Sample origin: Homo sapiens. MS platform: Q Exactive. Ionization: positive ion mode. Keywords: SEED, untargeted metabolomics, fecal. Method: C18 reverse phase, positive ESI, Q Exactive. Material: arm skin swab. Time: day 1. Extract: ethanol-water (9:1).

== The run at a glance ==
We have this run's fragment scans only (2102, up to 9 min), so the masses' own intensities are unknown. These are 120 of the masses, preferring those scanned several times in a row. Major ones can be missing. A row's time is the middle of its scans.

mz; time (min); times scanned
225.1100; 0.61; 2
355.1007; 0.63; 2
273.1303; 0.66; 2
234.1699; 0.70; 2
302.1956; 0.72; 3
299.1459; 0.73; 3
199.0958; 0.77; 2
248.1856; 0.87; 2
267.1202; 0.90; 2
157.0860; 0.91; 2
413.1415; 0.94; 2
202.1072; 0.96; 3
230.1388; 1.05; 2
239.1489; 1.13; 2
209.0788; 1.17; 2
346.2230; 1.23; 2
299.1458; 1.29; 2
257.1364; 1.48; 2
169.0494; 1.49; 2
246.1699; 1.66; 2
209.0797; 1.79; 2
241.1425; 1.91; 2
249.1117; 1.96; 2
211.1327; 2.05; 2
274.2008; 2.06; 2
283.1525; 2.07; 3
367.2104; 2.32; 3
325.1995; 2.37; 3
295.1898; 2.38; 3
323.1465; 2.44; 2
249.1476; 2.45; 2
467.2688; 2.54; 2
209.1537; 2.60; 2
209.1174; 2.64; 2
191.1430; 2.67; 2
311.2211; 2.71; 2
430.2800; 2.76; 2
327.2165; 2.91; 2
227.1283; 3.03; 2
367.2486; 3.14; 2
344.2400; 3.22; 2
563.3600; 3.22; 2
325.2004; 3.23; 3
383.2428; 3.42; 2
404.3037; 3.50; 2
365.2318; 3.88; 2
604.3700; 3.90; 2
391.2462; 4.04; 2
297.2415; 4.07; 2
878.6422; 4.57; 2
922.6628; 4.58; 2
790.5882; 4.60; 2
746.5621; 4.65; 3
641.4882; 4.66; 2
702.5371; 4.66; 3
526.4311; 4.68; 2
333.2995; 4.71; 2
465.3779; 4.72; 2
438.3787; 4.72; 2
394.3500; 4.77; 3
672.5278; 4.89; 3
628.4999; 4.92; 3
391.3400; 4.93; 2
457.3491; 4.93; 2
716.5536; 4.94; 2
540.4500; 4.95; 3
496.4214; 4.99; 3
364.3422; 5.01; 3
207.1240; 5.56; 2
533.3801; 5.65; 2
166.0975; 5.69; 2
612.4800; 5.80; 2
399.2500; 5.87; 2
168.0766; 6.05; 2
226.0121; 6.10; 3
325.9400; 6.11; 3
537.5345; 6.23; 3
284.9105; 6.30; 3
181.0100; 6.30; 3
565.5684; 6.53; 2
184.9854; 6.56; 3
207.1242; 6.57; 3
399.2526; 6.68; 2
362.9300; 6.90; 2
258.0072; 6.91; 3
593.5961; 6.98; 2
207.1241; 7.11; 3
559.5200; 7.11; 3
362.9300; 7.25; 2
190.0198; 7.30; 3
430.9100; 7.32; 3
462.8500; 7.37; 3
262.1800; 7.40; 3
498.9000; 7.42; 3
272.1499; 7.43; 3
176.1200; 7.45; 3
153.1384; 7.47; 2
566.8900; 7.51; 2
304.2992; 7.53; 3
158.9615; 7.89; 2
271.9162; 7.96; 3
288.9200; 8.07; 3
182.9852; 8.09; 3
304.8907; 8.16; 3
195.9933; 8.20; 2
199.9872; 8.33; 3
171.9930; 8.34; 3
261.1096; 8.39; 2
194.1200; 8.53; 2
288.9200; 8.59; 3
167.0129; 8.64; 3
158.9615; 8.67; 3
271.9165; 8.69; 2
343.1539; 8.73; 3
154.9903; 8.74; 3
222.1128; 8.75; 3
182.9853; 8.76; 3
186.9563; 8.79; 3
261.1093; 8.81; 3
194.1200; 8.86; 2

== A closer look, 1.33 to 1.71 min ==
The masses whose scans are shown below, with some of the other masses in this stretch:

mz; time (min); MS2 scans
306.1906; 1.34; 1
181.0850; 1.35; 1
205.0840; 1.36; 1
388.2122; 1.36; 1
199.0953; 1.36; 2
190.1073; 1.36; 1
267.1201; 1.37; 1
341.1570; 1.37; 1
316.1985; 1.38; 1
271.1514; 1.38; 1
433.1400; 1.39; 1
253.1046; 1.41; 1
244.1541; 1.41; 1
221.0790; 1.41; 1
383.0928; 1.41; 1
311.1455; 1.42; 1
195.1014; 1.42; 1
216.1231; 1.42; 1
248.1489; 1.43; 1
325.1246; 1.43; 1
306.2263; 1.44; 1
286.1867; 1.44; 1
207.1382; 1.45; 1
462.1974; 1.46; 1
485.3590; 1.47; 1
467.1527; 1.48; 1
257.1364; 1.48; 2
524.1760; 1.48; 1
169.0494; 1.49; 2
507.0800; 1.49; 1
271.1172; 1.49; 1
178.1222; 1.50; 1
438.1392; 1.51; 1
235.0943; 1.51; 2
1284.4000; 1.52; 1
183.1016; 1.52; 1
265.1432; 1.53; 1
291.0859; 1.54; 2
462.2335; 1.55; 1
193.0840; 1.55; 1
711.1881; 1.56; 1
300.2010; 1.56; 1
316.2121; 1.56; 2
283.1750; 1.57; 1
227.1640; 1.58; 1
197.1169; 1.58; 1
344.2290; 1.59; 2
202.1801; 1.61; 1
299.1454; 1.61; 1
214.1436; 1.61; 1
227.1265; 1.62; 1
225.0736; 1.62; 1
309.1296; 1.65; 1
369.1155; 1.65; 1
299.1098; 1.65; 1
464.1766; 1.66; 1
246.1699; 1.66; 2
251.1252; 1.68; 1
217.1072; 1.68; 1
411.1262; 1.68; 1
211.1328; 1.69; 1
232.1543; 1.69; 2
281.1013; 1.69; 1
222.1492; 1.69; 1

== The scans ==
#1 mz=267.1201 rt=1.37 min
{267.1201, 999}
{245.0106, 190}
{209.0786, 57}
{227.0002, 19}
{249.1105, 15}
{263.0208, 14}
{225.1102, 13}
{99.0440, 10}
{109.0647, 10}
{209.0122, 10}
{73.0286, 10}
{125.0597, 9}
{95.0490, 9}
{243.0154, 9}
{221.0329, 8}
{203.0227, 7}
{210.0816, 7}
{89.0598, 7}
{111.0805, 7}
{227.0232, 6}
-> The ion is C12H20NaO5+. This scan alone may not settle the call.

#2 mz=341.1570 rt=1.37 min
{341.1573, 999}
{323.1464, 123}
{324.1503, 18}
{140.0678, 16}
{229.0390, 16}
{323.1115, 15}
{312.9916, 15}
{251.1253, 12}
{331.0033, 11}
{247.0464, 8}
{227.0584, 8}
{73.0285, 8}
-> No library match. Formula candidates: C15H26NaO7+ 0.25; C12H25N2O9+ 0.13. Losses from the precursor: H2O to 323.1464. Small ions: 73.0285 C3H5O2+.

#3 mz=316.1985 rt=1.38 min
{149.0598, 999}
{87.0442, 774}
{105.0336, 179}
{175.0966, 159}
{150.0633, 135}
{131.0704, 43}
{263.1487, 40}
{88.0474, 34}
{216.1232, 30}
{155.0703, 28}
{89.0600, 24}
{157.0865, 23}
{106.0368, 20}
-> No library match. No confident formula. Small ions: 87.0442 C4H7O2+.

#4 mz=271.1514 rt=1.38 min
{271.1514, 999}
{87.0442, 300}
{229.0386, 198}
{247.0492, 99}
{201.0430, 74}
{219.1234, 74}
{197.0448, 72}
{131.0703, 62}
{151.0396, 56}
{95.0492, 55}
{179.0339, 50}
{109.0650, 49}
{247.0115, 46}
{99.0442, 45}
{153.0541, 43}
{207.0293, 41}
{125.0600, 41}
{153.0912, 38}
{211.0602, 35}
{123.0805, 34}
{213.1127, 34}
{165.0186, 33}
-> Ion formula probably C12H24NaO5+.

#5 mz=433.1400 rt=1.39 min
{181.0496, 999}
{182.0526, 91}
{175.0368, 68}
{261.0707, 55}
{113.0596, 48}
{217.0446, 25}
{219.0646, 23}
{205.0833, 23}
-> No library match. Formula candidates: C15H26N2NaO11+ 0.12.

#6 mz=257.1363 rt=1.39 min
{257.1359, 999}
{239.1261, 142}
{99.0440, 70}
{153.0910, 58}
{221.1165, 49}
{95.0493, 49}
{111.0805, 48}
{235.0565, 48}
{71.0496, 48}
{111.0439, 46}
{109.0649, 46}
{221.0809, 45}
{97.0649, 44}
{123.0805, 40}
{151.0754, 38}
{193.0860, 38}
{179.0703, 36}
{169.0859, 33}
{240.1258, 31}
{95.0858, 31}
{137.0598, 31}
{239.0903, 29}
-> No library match. No confident formula. Losses from the precursor: H2O to 239.1261, 2 H2O to 221.1165. Small ions: 95.0858 C7H11+, 71.0496 C4H7O+.

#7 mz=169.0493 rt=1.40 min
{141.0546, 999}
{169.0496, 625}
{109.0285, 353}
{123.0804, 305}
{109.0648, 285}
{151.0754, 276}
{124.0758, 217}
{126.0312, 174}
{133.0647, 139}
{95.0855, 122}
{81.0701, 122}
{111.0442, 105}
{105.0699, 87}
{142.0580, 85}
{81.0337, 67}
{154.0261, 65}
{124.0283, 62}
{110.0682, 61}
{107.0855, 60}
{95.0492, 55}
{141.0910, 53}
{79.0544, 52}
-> C8H9O4+; most likely C8H8O4 as [M+H]+. No structure assigned.
Possible structures for C8H8O4 [M+H]+ (probability):
  2,6-Dimethoxyquinone, COC1=CC(=O)C=C(OC)C1=O (0.18)
  2,5-Dimethoxy-1,4-benzoquinone, COC1=CC(=O)C(OC)=CC1=O (0.14)
  4,5-dimethoxycyclohexa-3,5-diene-1,2-dione, COC1=CC(=O)C(=O)C=C1OC (0.05)
  3,5-dimethoxycyclohexa-3,5-diene-1,2-dione, COC1=CC(=O)C(=O)C(OC)=C1 (0.04)
  other (0.59)
Annotated peaks:
  m/z 79.0544 C6H7+
  m/z 81.0337 C5H5O+
  m/z 81.0701 C6H9+
  m/z 95.0492 C6H7O+
  m/z 109.0285 C6H5O2+
  m/z 111.0442 C6H7O2+
  m/z 126.0312 C6H6O3+•
  m/z 141.0546 C7H9O3+
  m/z 169.0496 C8H9O4+ precursor

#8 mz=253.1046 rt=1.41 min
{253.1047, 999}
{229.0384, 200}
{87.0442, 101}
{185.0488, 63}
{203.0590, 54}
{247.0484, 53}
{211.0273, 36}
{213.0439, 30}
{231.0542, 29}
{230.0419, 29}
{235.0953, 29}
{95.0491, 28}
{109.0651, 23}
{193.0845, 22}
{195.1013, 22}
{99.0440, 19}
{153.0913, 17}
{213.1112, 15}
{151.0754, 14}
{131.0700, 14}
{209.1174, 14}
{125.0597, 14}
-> C11H18NaO5+; most likely C11H18O5 as [M+Na]+. No structure assigned.

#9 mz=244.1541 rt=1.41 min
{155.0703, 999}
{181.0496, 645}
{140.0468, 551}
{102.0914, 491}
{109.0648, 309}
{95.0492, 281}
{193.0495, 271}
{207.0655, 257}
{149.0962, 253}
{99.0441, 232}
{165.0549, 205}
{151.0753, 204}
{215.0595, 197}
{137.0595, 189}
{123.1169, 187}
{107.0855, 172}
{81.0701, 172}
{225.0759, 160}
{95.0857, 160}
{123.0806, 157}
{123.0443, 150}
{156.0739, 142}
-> Ion formula probably C12H22NO4+.
Annotated peaks:
  m/z 81.0701 C6H9+
  m/z 95.0492 C6H7O+
  m/z 95.0857 C7H11+
  m/z 99.0441 C5H7O2+
  m/z 107.0855 C8H11+
  m/z 109.0648 C7H9O+
  m/z 123.0443 C7H7O2+
  m/z 123.1169 C9H15+
  m/z 140.0468 C7H8O3+•
  m/z 149.0962 C10H13O+
  m/z 151.0753 C9H11O2+
  m/z 155.0703 C8H11O3+

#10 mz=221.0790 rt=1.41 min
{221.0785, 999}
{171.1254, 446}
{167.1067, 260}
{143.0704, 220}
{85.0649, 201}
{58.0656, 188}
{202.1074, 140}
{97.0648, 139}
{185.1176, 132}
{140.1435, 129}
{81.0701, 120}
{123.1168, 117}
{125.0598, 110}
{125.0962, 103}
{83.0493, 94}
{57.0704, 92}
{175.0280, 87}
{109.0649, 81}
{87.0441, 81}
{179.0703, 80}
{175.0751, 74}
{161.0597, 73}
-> C10H14NaO4+; most likely C10H14O4 as [M+Na]+. No structure assigned. This scan alone may not settle the call.
Possible structures for C10H14O4 [M+Na]+ (probability):
  Guaifenesin, COc1ccccc1OCC(O)CO (0.14)
  other (0.86)
Annotated peaks:
  m/z 57.0704 C4H9+
  m/z 81.0701 C6H9+
  m/z 83.0493 C5H7O+
  m/z 85.0649 C5H9O+
  m/z 87.0441 C4H7O2+
  m/z 97.0648 C6H9O+
  m/z 109.0649 C7H9O+
  m/z 125.0598 C7H9O2+
  m/z 143.0704 C7H11O3+
  m/z 161.0597 C10H9O2+
  m/z 179.0703 C10H11O3+
  m/z 221.0785 C10H14NaO4+ precursor

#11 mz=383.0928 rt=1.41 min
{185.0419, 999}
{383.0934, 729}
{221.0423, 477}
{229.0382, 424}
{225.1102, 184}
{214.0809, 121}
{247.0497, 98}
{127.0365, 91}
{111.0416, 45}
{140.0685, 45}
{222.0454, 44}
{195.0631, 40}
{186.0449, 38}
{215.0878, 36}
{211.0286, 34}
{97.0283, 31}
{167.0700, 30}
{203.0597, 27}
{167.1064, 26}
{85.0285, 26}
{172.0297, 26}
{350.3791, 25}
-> C15H20NaO10+; most likely C15H20O10 as [M+Na]+. No structure assigned. This scan alone may not settle the call.
Possible structures for C15H20O10 [M+Na]+ (probability):
  Benzoic acid + 1O, 2MeO, O-Hex, COc1cc(C(=O)OC2OC(CO)C(O)C(O)C2O)cc(OC)c1O (0.07)
  COc1cc(C(=O)OC2OC(CO)C(O)C(O)C2O)cc(O)c1OC (0.05)
  Glucosyringic acid, COc1cc(C(=O)O)cc(OC)c1OC1OC(CO)C(O)C(O)C1O (0.04)
  other (0.84)
Annotated peaks:
  m/z 111.0416 C4H8NaO2+
  m/z 127.0365 C4H8NaO3+
  m/z 185.0419 C6H10NaO5+
  m/z 221.0423 C9H10NaO5+
  m/z 383.0934 C15H20NaO10+ precursor

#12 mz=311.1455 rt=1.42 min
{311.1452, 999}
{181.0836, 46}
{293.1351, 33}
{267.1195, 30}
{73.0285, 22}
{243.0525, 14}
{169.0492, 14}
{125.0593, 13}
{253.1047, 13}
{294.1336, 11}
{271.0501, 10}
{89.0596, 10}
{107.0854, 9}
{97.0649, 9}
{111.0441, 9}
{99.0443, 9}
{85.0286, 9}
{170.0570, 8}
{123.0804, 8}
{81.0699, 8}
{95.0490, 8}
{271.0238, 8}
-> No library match. No confident formula. Losses from the precursor: H2O to 293.1351. Small ions: 107.0854 C8H11+, 89.0596 C4H9O2+, 85.0286 C4H5O2+, 81.0699 C6H9+, 73.0285 C3H5O2+.

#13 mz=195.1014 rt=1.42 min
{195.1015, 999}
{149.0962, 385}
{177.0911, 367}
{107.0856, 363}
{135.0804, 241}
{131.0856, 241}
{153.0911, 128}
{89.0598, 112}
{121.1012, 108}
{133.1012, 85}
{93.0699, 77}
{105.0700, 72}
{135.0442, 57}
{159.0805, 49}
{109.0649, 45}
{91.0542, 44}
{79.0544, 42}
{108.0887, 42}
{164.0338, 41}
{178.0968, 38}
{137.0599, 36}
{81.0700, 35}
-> The ion is C11H15O3+.
Annotated peaks:
  m/z 79.0544 C6H7+
  m/z 81.0700 C6H9+
  m/z 91.0542 C7H7+
  m/z 93.0699 C7H9+
  m/z 105.0700 C8H9+
  m/z 107.0856 C8H11+
  m/z 109.0649 C7H9O+
  m/z 131.0856 C10H11+
  m/z 133.1012 C10H13+
  m/z 135.0442 C8H7O2+
  m/z 135.0804 C9H11O+
  m/z 137.0599 C8H9O2+
  m/z 149.0962 C10H13O+
  m/z 153.0911 C9H13O2+
  m/z 159.0805 C11H11O+
  m/z 177.0911 C11H13O2+
  m/z 195.1015 C11H15O3+ precursor

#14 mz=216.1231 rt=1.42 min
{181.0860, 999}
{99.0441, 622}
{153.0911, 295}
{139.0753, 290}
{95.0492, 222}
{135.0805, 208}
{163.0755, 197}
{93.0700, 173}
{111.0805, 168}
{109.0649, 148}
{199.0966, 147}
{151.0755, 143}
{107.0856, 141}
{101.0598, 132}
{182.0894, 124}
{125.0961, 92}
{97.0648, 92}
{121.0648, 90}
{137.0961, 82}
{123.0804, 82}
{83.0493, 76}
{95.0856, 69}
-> Comes out with scan 10, and together they fit one molecule, C10H14O4, as [M+Na]+ there and [M+NH4]+ here. That would make the ion C10H18NO4+.
Annotated peaks:
  m/z 83.0493 C5H7O+
  m/z 93.0700 C7H9+
  m/z 95.0492 C6H7O+
  m/z 95.0856 C7H11+
  m/z 97.0648 C6H9O+
  m/z 99.0441 C5H7O2+
  m/z 101.0598 C5H9O2+
  m/z 107.0856 C8H11+
  m/z 109.0649 C7H9O+
  m/z 111.0805 C7H11O+
  m/z 121.0648 C8H9O+
  m/z 135.0805 C9H11O+
  m/z 137.0961 C9H13O+
  m/z 139.0753 C8H11O2+
  m/z 151.0755 C9H11O2+
  m/z 153.0911 C9H13O2+
  m/z 163.0755 C10H11O2+
  m/z 181.0860 C10H13O3+
  m/z 199.0966 C10H15O4+

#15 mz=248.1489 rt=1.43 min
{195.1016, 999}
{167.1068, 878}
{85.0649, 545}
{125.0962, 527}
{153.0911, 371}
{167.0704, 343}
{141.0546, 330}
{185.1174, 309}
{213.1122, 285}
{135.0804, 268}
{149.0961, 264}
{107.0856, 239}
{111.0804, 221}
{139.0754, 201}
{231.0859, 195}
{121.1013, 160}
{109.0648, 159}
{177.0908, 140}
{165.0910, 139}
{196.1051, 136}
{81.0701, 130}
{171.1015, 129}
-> Comes out with scan 8, and together they fit one molecule, C11H18O5, as [M+Na]+ there and [M+NH4]+ here. The ion is then C11H22NO5+.
Annotated peaks:
  m/z 81.0701 C6H9+
  m/z 85.0649 C5H9O+
  m/z 107.0856 C8H11+
  m/z 109.0648 C7H9O+
  m/z 111.0804 C7H11O+
  m/z 135.0804 C9H11O+
  m/z 139.0754 C8H11O2+
  m/z 149.0961 C10H13O+
  m/z 153.0911 C9H13O2+
  m/z 165.0910 C10H13O2+
  m/z 167.0704 C9H11O3+
  m/z 167.1068 C10H15O2+
  m/z 171.1015 C9H15O3+
  m/z 177.0908 C11H13O2+
  m/z 185.1174 C10H17O3+
  m/z 195.1016 C11H15O3+
  m/z 213.1122 C11H17O4+

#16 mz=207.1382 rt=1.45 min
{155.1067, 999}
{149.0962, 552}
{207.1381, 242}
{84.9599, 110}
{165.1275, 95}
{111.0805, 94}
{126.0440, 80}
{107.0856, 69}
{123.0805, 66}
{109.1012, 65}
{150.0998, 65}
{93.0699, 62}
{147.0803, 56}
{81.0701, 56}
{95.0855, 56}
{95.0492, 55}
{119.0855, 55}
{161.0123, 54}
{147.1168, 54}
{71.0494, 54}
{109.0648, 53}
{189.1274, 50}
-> C13H19O2+; most likely C13H18O2 as [M+H]+. No structure assigned.
Annotated peaks:
  m/z 71.0494 C4H7O+
  m/z 81.0701 C6H9+
  m/z 93.0699 C7H9+
  m/z 95.0492 C6H7O+
  m/z 95.0855 C7H11+
  m/z 107.0856 C8H11+
  m/z 109.0648 C7H9O+
  m/z 109.1012 C8H13+
  m/z 111.0805 C7H11O+
  m/z 119.0855 C9H11+
  m/z 147.0803 C10H11O+
  m/z 147.1168 C11H15+
  m/z 149.0962 C10H13O+
  m/z 155.1067 C9H15O2+
  m/z 165.1275 C11H17O+
  m/z 189.1274 C13H17O+
  m/z 207.1381 C13H19O2+ precursor

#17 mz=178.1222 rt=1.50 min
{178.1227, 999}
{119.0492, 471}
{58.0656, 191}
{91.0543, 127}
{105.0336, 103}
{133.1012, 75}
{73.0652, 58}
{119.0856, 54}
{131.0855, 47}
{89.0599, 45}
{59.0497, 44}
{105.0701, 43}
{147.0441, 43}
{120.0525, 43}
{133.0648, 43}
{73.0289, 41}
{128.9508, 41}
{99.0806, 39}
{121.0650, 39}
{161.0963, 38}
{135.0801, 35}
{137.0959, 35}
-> The ion is C11H16NO+.
Possible structures for C11H16NO [M]+ (probability):
  (2-formylphenyl)methyl-trimethylazanium, C[N+](C)(C)Cc1ccccc1C=O (0.16)
  trimethyl(phenacyl)azanium, C[N+](C)(C)CC(=O)c1ccccc1 (0.09)
  (3-formylphenyl)methyl-trimethylazanium, C[N+](C)(C)Cc1cccc(C=O)c1 (0.06)
  other (0.69)
Annotated peaks:
  m/z 58.0656 C3H8N+
  m/z 59.0497 C3H7O+
  m/z 73.0652 C4H9O+
  m/z 91.0543 C7H7+
  m/z 99.0806 C6H11O+
  m/z 105.0336 C7H5O+
  m/z 105.0701 C8H9+
  m/z 119.0492 C8H7O+
  m/z 119.0856 C9H11+
  m/z 121.0650 C8H9O+
  m/z 131.0855 C10H11+
  m/z 133.0648 C9H9O+
  m/z 133.1012 C10H13+
  m/z 135.0801 C9H11O+
  m/z 137.0959 C9H13O+
  m/z 161.0963 C11H13O+
  m/z 178.1227 C11H16NO+ precursor

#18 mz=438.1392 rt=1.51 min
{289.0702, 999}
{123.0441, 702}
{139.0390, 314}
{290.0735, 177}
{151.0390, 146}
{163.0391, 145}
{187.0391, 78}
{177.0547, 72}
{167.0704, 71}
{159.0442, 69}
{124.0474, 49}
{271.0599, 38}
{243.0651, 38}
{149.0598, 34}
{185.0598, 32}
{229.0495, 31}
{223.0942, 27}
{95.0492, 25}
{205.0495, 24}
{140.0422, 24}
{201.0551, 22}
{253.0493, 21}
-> C20H24NO10+; most likely C20H20O10 as [M+NH4]+. No structure assigned. Likely class: Flavonoids.
Annotated peaks:
  m/z 123.0441 C7H7O2+
  m/z 139.0390 C7H7O3+
  m/z 151.0390 C8H7O3+
  m/z 159.0442 C10H7O2+
  m/z 163.0391 C9H7O3+
  m/z 167.0704 C9H11O3+
  m/z 177.0547 C10H9O3+
  m/z 187.0391 C11H7O3+
  m/z 289.0702 C15H13O6+

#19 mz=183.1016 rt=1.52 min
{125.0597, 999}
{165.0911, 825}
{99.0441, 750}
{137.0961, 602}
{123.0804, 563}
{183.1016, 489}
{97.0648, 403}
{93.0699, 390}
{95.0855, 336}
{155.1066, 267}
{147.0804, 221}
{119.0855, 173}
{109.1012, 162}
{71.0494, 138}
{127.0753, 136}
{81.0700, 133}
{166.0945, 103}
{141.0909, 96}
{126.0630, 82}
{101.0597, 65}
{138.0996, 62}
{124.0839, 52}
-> The ion is C10H15O3+.
Annotated peaks:
  m/z 71.0494 C4H7O+
  m/z 81.0700 C6H9+
  m/z 93.0699 C7H9+
  m/z 95.0855 C7H11+
  m/z 97.0648 C6H9O+
  m/z 99.0441 C5H7O2+
  m/z 101.0597 C5H9O2+
  m/z 109.1012 C8H13+
  m/z 119.0855 C9H11+
  m/z 125.0597 C7H9O2+
  m/z 127.0753 C7H11O2+
  m/z 137.0961 C9H13O+
  m/z 141.0909 C8H13O2+
  m/z 147.0804 C10H11O+
  m/z 155.1066 C9H15O2+
  m/z 165.0911 C10H13O2+
  m/z 183.1016 C10H15O3+ precursor

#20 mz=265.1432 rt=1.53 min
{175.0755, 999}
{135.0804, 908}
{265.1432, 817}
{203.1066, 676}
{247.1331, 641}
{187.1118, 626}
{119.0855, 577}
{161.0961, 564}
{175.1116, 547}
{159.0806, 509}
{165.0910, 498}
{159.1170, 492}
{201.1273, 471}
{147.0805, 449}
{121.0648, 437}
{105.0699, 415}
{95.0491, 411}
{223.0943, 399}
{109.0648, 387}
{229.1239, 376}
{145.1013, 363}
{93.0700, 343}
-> The ion is C15H21O4+.
Annotated peaks:
  m/z 93.0700 C7H9+
  m/z 95.0491 C6H7O+
  m/z 105.0699 C8H9+
  m/z 109.0648 C7H9O+
  m/z 119.0855 C9H11+
  m/z 121.0648 C8H9O+
  m/z 135.0804 C9H11O+
  m/z 145.1013 C11H13+
  m/z 147.0805 C10H11O+
  m/z 159.0806 C11H11O+
  m/z 159.1170 C12H15+
  m/z 161.0961 C11H13O+
  m/z 165.0910 C10H13O2+
  m/z 175.0755 C11H11O2+
  m/z 175.1116 C12H15O+
  m/z 187.1118 C13H15O+
  m/z 201.1273 C14H17O+
  m/z 203.1066 C13H15O2+
  m/z 229.1239 C15H17O2+
  m/z 247.1331 C15H19O3+
  m/z 265.1432 C15H21O4+ precursor

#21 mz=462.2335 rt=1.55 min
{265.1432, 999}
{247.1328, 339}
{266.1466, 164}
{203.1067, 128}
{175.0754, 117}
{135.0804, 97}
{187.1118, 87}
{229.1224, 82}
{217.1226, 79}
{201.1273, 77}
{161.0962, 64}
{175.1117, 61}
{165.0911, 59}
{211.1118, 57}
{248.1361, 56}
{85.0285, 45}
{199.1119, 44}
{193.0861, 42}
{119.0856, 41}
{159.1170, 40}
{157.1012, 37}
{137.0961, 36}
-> C21H36NO10+; most likely C21H32O10 as [M+NH4]+. No structure assigned. Likely class: Prenol lipids.
Possible structures for C21H32O10 [M+NH4]+ (probability):
  dihydrophaseic acid 4-O-glucoside, CC(C=CC1(O)C2(C)COC1(C)CC(OC1OC(CO)C(O)C(O)C1O)C2)=CC(=O)O (0.28)
  CC1C2(OC3OC(CO)C(O)C(O)C3O)CC34CC(=O)OC3(CC(O)C4C)C1(C)CO2 (0.05)
  other (0.67)
Annotated peaks:
  m/z 85.0285 C4H5O2+
  m/z 119.0856 C9H11+
  m/z 135.0804 C9H11O+
  m/z 161.0962 C11H13O+
  m/z 165.0911 C10H13O2+
  m/z 175.0754 C11H11O2+
  m/z 175.1117 C12H15O+
  m/z 187.1118 C13H15O+
  m/z 193.0861 C11H13O3+
  m/z 199.1119 C14H15O+
  m/z 201.1273 C14H17O+
  m/z 203.1067 C13H15O2+
  m/z 211.1118 C15H15O+
  m/z 217.1226 C14H17O2+
  m/z 229.1224 C15H17O2+
  m/z 247.1328 C15H19O3+
  m/z 265.1432 C15H21O4+

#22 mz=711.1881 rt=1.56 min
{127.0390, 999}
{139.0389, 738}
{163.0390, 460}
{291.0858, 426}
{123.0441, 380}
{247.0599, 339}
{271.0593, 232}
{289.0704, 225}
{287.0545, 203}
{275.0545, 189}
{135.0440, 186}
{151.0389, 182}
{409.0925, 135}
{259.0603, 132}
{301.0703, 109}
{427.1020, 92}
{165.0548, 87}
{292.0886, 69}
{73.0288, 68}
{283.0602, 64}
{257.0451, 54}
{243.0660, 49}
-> C35H35O16+; most likely C35H34O16 as [M+H]+. No structure assigned. Likely class: Flavonoids.
Possible structures for C35H34O16 [M+H]+ (probability):
  Oc1cc(O)c2c(c1)OC(c1ccc(O)c(O)c1)C(OC1OCC(O)C(O)C1O)C2c1c(O)cc(O)c2c1OC(c1ccc(O)c(O)c1)C(O)C2 (in silico) (0.16)
  Oc1cc(O)c2c(c1)OC(c1ccc(O)c(O)c1)C(O)C2c1c(OC2OCC(O)C(O)C2O)cc(O)c2c1OC(c1ccc(O)c(O)c1)C(O)C2 (0.06)
  other (0.78)
Annotated peaks:
  m/z 73.0288 C3H5O2+
  m/z 123.0441 C7H7O2+
  m/z 127.0390 C6H7O3+
  m/z 135.0440 C8H7O2+
  m/z 139.0389 C7H7O3+
  m/z 151.0389 C8H7O3+
  m/z 163.0390 C9H7O3+
  m/z 165.0548 C9H9O3+
  m/z 243.0660 C14H11O4+
  m/z 247.0599 C13H11O5+
  m/z 257.0451 C14H9O5+
  m/z 259.0603 C14H11O5+
  m/z 271.0593 C15H11O5+
  m/z 275.0545 C14H11O6+
  m/z 283.0602 C16H11O5+
  m/z 287.0545 C15H11O6+
  m/z 289.0704 C15H13O6+
  m/z 291.0858 C15H15O6+
  m/z 301.0703 C16H13O6+
  m/z 409.0925 C22H17O8+
  m/z 427.1020 C22H19O9+

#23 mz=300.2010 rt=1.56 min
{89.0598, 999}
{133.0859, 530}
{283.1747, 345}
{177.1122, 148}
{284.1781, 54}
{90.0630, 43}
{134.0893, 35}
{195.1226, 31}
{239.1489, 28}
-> [M+NH4]+ of C12H26O7: Hexaethylene glycol, OCCOCCOCCOCCOCCOCCO. Likely class: Organooxygen compounds.
Possible structures for C12H26O7 [M+NH4]+ (probability):
  Hexaethylene glycol, OCCOCCOCCOCCOCCOCCO (0.94)
  other (0.06)
Annotated peaks:
  m/z 89.0598 C4H9O2+ (piece *CCOCCO)
  m/z 133.0859 C6H13O3+ (piece *CCOCCOCCO)
  m/z 283.1747 C12H27O7+

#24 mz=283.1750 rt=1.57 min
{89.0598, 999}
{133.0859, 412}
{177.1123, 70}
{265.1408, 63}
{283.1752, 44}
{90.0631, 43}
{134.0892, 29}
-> Elutes with scan 23, and together they fit one molecule, C12H26O7, as [M+NH4]+ there and [M+H]+ here. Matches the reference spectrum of Hexaethylene glycol. Formula C12H26O7, ion [M+H]+, structure OCCOCCOCCOCCOCCOCCO. Compound class: Organic oxygen compounds > Organooxygen compounds.
Annotated peaks:
  m/z 89.0598 C4H9O2+ (piece *CCOCCO)
  m/z 133.0859 C6H13O3+ (piece *CCOCCOCCO)
  m/z 177.1123 C8H17O4+ (piece *CCOCCOCCOCCO)
  m/z 283.1752 C12H27O7+ precursor

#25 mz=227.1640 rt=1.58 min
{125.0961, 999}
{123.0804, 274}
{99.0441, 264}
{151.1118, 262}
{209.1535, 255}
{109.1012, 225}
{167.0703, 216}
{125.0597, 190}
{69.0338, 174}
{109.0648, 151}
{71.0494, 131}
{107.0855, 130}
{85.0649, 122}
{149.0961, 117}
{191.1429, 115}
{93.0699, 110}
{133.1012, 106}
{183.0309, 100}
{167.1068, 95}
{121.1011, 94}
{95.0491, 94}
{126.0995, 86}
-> The ion is C13H23O3+.
Annotated peaks:
  m/z 69.0338 C4H5O+
  m/z 71.0494 C4H7O+
  m/z 85.0649 C5H9O+
  m/z 93.0699 C7H9+
  m/z 95.0491 C6H7O+
  m/z 99.0441 C5H7O2+
  m/z 107.0855 C8H11+
  m/z 109.0648 C7H9O+
  m/z 109.1012 C8H13+
  m/z 125.0597 C7H9O2+
  m/z 133.1012 C10H13+
  m/z 149.0961 C10H13O+
  m/z 151.1118 C10H15O+
  m/z 167.1068 C10H15O2+
  m/z 191.1429 C13H19O+
  m/z 209.1535 C13H21O2+

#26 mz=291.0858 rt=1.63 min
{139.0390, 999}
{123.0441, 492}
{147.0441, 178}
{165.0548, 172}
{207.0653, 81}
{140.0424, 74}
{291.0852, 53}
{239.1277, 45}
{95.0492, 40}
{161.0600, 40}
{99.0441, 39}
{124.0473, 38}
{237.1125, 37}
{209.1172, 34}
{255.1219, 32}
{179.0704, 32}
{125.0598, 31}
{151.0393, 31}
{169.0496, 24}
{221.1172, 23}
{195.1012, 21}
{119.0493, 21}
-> [M+H]+, C15H14O6, Oc1cc(O)c2c(c1)OC(c1ccc(O)c(O)c1)C(O)C2, epicatechin [level 2] The isomer 3`,4,4`,5,7-Pentahydroxyflavan (Oc1cc(O)c2c(c1)OC(c1ccc(O)c(O)c1)CC2O) fits about as well. Belongs to Phenylpropanoids and polyketides / Flavonoids.
Annotated peaks:
  m/z 95.0492 C6H7O+
  m/z 119.0493 C8H7O+
  m/z 123.0441 C7H7O2+
  m/z 139.0390 C7H7O3+
  m/z 147.0441 C9H7O2+
  m/z 151.0393 C8H7O3+
  m/z 161.0600 C10H9O2+
  m/z 165.0548 C9H9O3+
  m/z 169.0496 C8H9O4+
  m/z 179.0704 C10H11O3+
  m/z 207.0653 C11H11O4+
  m/z 291.0852 C15H15O6+ precursor

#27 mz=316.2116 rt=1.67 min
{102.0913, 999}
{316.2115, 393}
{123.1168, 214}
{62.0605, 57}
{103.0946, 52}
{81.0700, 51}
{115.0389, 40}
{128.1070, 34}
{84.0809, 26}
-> C16H30NO5+; most likely C16H29NO5 as [M+H]+. No structure assigned. Likely class: Fatty Acyls.
Possible structures for C16H29NO5 [M+H]+ (probability):
  COC(=O)CCC(=O)OCCN1C(C)(C)CC(O)CC1(C)C (0.11)
  CC1(C)CC(OC(=O)CCCC(=O)O)CC(C)(C)N1CCO (in silico) (0.03)
  COC(=O)CCC(=O)OC1CC(C)(C)N(CCO)C(C)(C)C1 (in silico) (0.03)
  other (0.83)
Annotated peaks:
  m/z 62.0605 C2H8NO+
  m/z 81.0700 C6H9+
  m/z 102.0913 C5H12NO+
  m/z 115.0389 C5H7O3+
  m/z 123.1168 C9H15+
  m/z 316.2115 C16H30NO5+ precursor

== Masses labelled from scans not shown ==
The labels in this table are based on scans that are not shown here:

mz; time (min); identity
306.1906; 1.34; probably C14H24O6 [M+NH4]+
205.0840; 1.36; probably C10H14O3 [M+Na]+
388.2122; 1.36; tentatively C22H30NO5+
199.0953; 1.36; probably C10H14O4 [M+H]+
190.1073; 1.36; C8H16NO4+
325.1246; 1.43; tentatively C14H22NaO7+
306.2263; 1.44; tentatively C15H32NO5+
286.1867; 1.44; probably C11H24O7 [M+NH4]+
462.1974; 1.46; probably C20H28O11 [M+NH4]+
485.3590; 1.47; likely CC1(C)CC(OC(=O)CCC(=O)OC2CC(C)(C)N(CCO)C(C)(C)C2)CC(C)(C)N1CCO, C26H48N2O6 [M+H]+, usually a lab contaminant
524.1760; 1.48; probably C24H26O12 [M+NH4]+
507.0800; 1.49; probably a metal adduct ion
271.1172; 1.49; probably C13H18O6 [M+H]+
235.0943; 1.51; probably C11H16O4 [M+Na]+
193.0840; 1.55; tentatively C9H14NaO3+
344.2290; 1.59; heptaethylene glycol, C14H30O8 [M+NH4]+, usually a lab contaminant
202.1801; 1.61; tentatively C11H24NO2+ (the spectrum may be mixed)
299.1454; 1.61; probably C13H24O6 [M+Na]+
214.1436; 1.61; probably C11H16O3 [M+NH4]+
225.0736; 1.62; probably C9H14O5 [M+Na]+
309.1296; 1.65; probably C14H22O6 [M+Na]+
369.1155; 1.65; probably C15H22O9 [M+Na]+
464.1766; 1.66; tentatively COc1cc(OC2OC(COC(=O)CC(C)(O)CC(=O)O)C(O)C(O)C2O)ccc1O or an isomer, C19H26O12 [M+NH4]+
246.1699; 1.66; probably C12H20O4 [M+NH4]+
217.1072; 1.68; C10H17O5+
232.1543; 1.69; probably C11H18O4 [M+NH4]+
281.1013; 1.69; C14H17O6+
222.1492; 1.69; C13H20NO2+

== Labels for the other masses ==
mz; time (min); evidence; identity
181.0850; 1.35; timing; probably [M+H-H2O]+ of the molecule that gives 221.0790 (C10H14O4)
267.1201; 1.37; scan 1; probably C12H20NaO5+
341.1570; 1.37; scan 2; unlabelled
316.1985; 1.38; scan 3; unlabelled
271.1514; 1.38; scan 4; tentatively C12H24NaO5+
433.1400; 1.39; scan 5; unlabelled
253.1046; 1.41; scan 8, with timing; probably [M+Na]+ of the molecule that gives 248.1489 (C11H18O5)
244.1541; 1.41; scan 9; tentatively C12H22NO4+
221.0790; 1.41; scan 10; probably C10H14O4 [M+Na]+
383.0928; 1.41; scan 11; probably C15H20O10 [M+Na]+
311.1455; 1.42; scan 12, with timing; probably [M+Na]+ of the molecule that gives 306.1906 (C14H24O6)
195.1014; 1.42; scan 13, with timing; probably [M+H-2H2O]+ of the molecule that gives 248.1489 (C11H18O5)
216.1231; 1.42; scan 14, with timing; probably [M+NH4]+ of the molecule that gives 221.0790 (C10H14O4)
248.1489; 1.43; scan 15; probably C11H18O5 [M+NH4]+
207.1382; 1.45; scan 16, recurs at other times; probably C13H18O2 [M+H]+ (perhaps background, or a peak's tail)
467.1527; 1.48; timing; probably [M+Na]+ of the molecule that gives 462.1974 (C20H28O11)
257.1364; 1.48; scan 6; unlabelled
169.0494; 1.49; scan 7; probably C8H8O4 [M+H]+
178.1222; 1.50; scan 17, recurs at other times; C11H16NO+ (perhaps background, or a peak's tail)
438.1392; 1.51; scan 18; probably C20H20O10 [M+NH4]+
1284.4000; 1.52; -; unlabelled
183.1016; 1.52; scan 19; C10H15O3+
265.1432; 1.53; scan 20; C15H21O4+
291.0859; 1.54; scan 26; putatively epicatechin or an isomer, C15H14O6 [M+H]+
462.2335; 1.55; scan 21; probably C21H32O10 [M+NH4]+
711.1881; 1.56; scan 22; probably C35H34O16 [M+H]+
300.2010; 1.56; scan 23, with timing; probably [M+NH4]+ of the molecule that gives 283.1750 (putatively Hexaethylene glycol), usually a lab contaminant
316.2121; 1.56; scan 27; probably C16H29NO5 [M+H]+
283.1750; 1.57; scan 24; putatively Hexaethylene glycol, C12H26O7 [M+H]+, usually a lab contaminant
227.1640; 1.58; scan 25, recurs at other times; C13H23O3+ (perhaps background, or a peak's tail)
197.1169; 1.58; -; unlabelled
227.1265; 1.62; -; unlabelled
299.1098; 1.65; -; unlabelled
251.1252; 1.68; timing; probably [M+Na]+ of the molecule that gives 246.1699 (C12H20O4)
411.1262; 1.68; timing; probably [M+H-2H2O]+ of the molecule that gives 464.1766 (C19H26O12)
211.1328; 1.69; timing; probably [M+H-H2O]+ of the molecule that gives 246.1699 (C12H20O4)

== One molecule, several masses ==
- At 1.34 min, 2 masses probably come from one molecule, C14H24O6: 306.1906 [M+NH4]+ and 311.1455 [M+Na]+.
- At 1.41 min, 3 masses probably come from one molecule, C10H14O4: 221.0790 [M+Na]+, 216.1231 [M+NH4]+ and 181.0850 [M+H-H2O]+.
- At 1.43 min, 3 masses probably come from one molecule, C11H18O5: 248.1489 [M+NH4]+, 253.1046 [M+Na]+ and 195.1014 [M+H-2H2O]+.
- At 1.46 min, 2 masses probably come from one molecule, C20H28O11: 462.1974 [M+NH4]+ and 467.1527 [M+Na]+.
- At 1.57 min, 2 masses probably come from one molecule, putatively Hexaethylene glycol (C12H26O7), usually a lab contaminant: 283.1750 [M+H]+ and 300.2010 [M+NH4]+.
- At 1.66 min, 2 masses probably come from one molecule, tentatively COc1cc(OC2OC(COC(=O)CC(C)(O)CC(=O)O)C(O)C(O)C2O)ccc1O or an isomer (C19H26O12): 464.1766 [M+NH4]+ and 411.1262 [M+H-2H2O]+.
- At 1.66 min, 3 masses probably come from one molecule, C12H20O4: 246.1699 [M+NH4]+, 251.1252 [M+Na]+ and 211.1328 [M+H-H2O]+.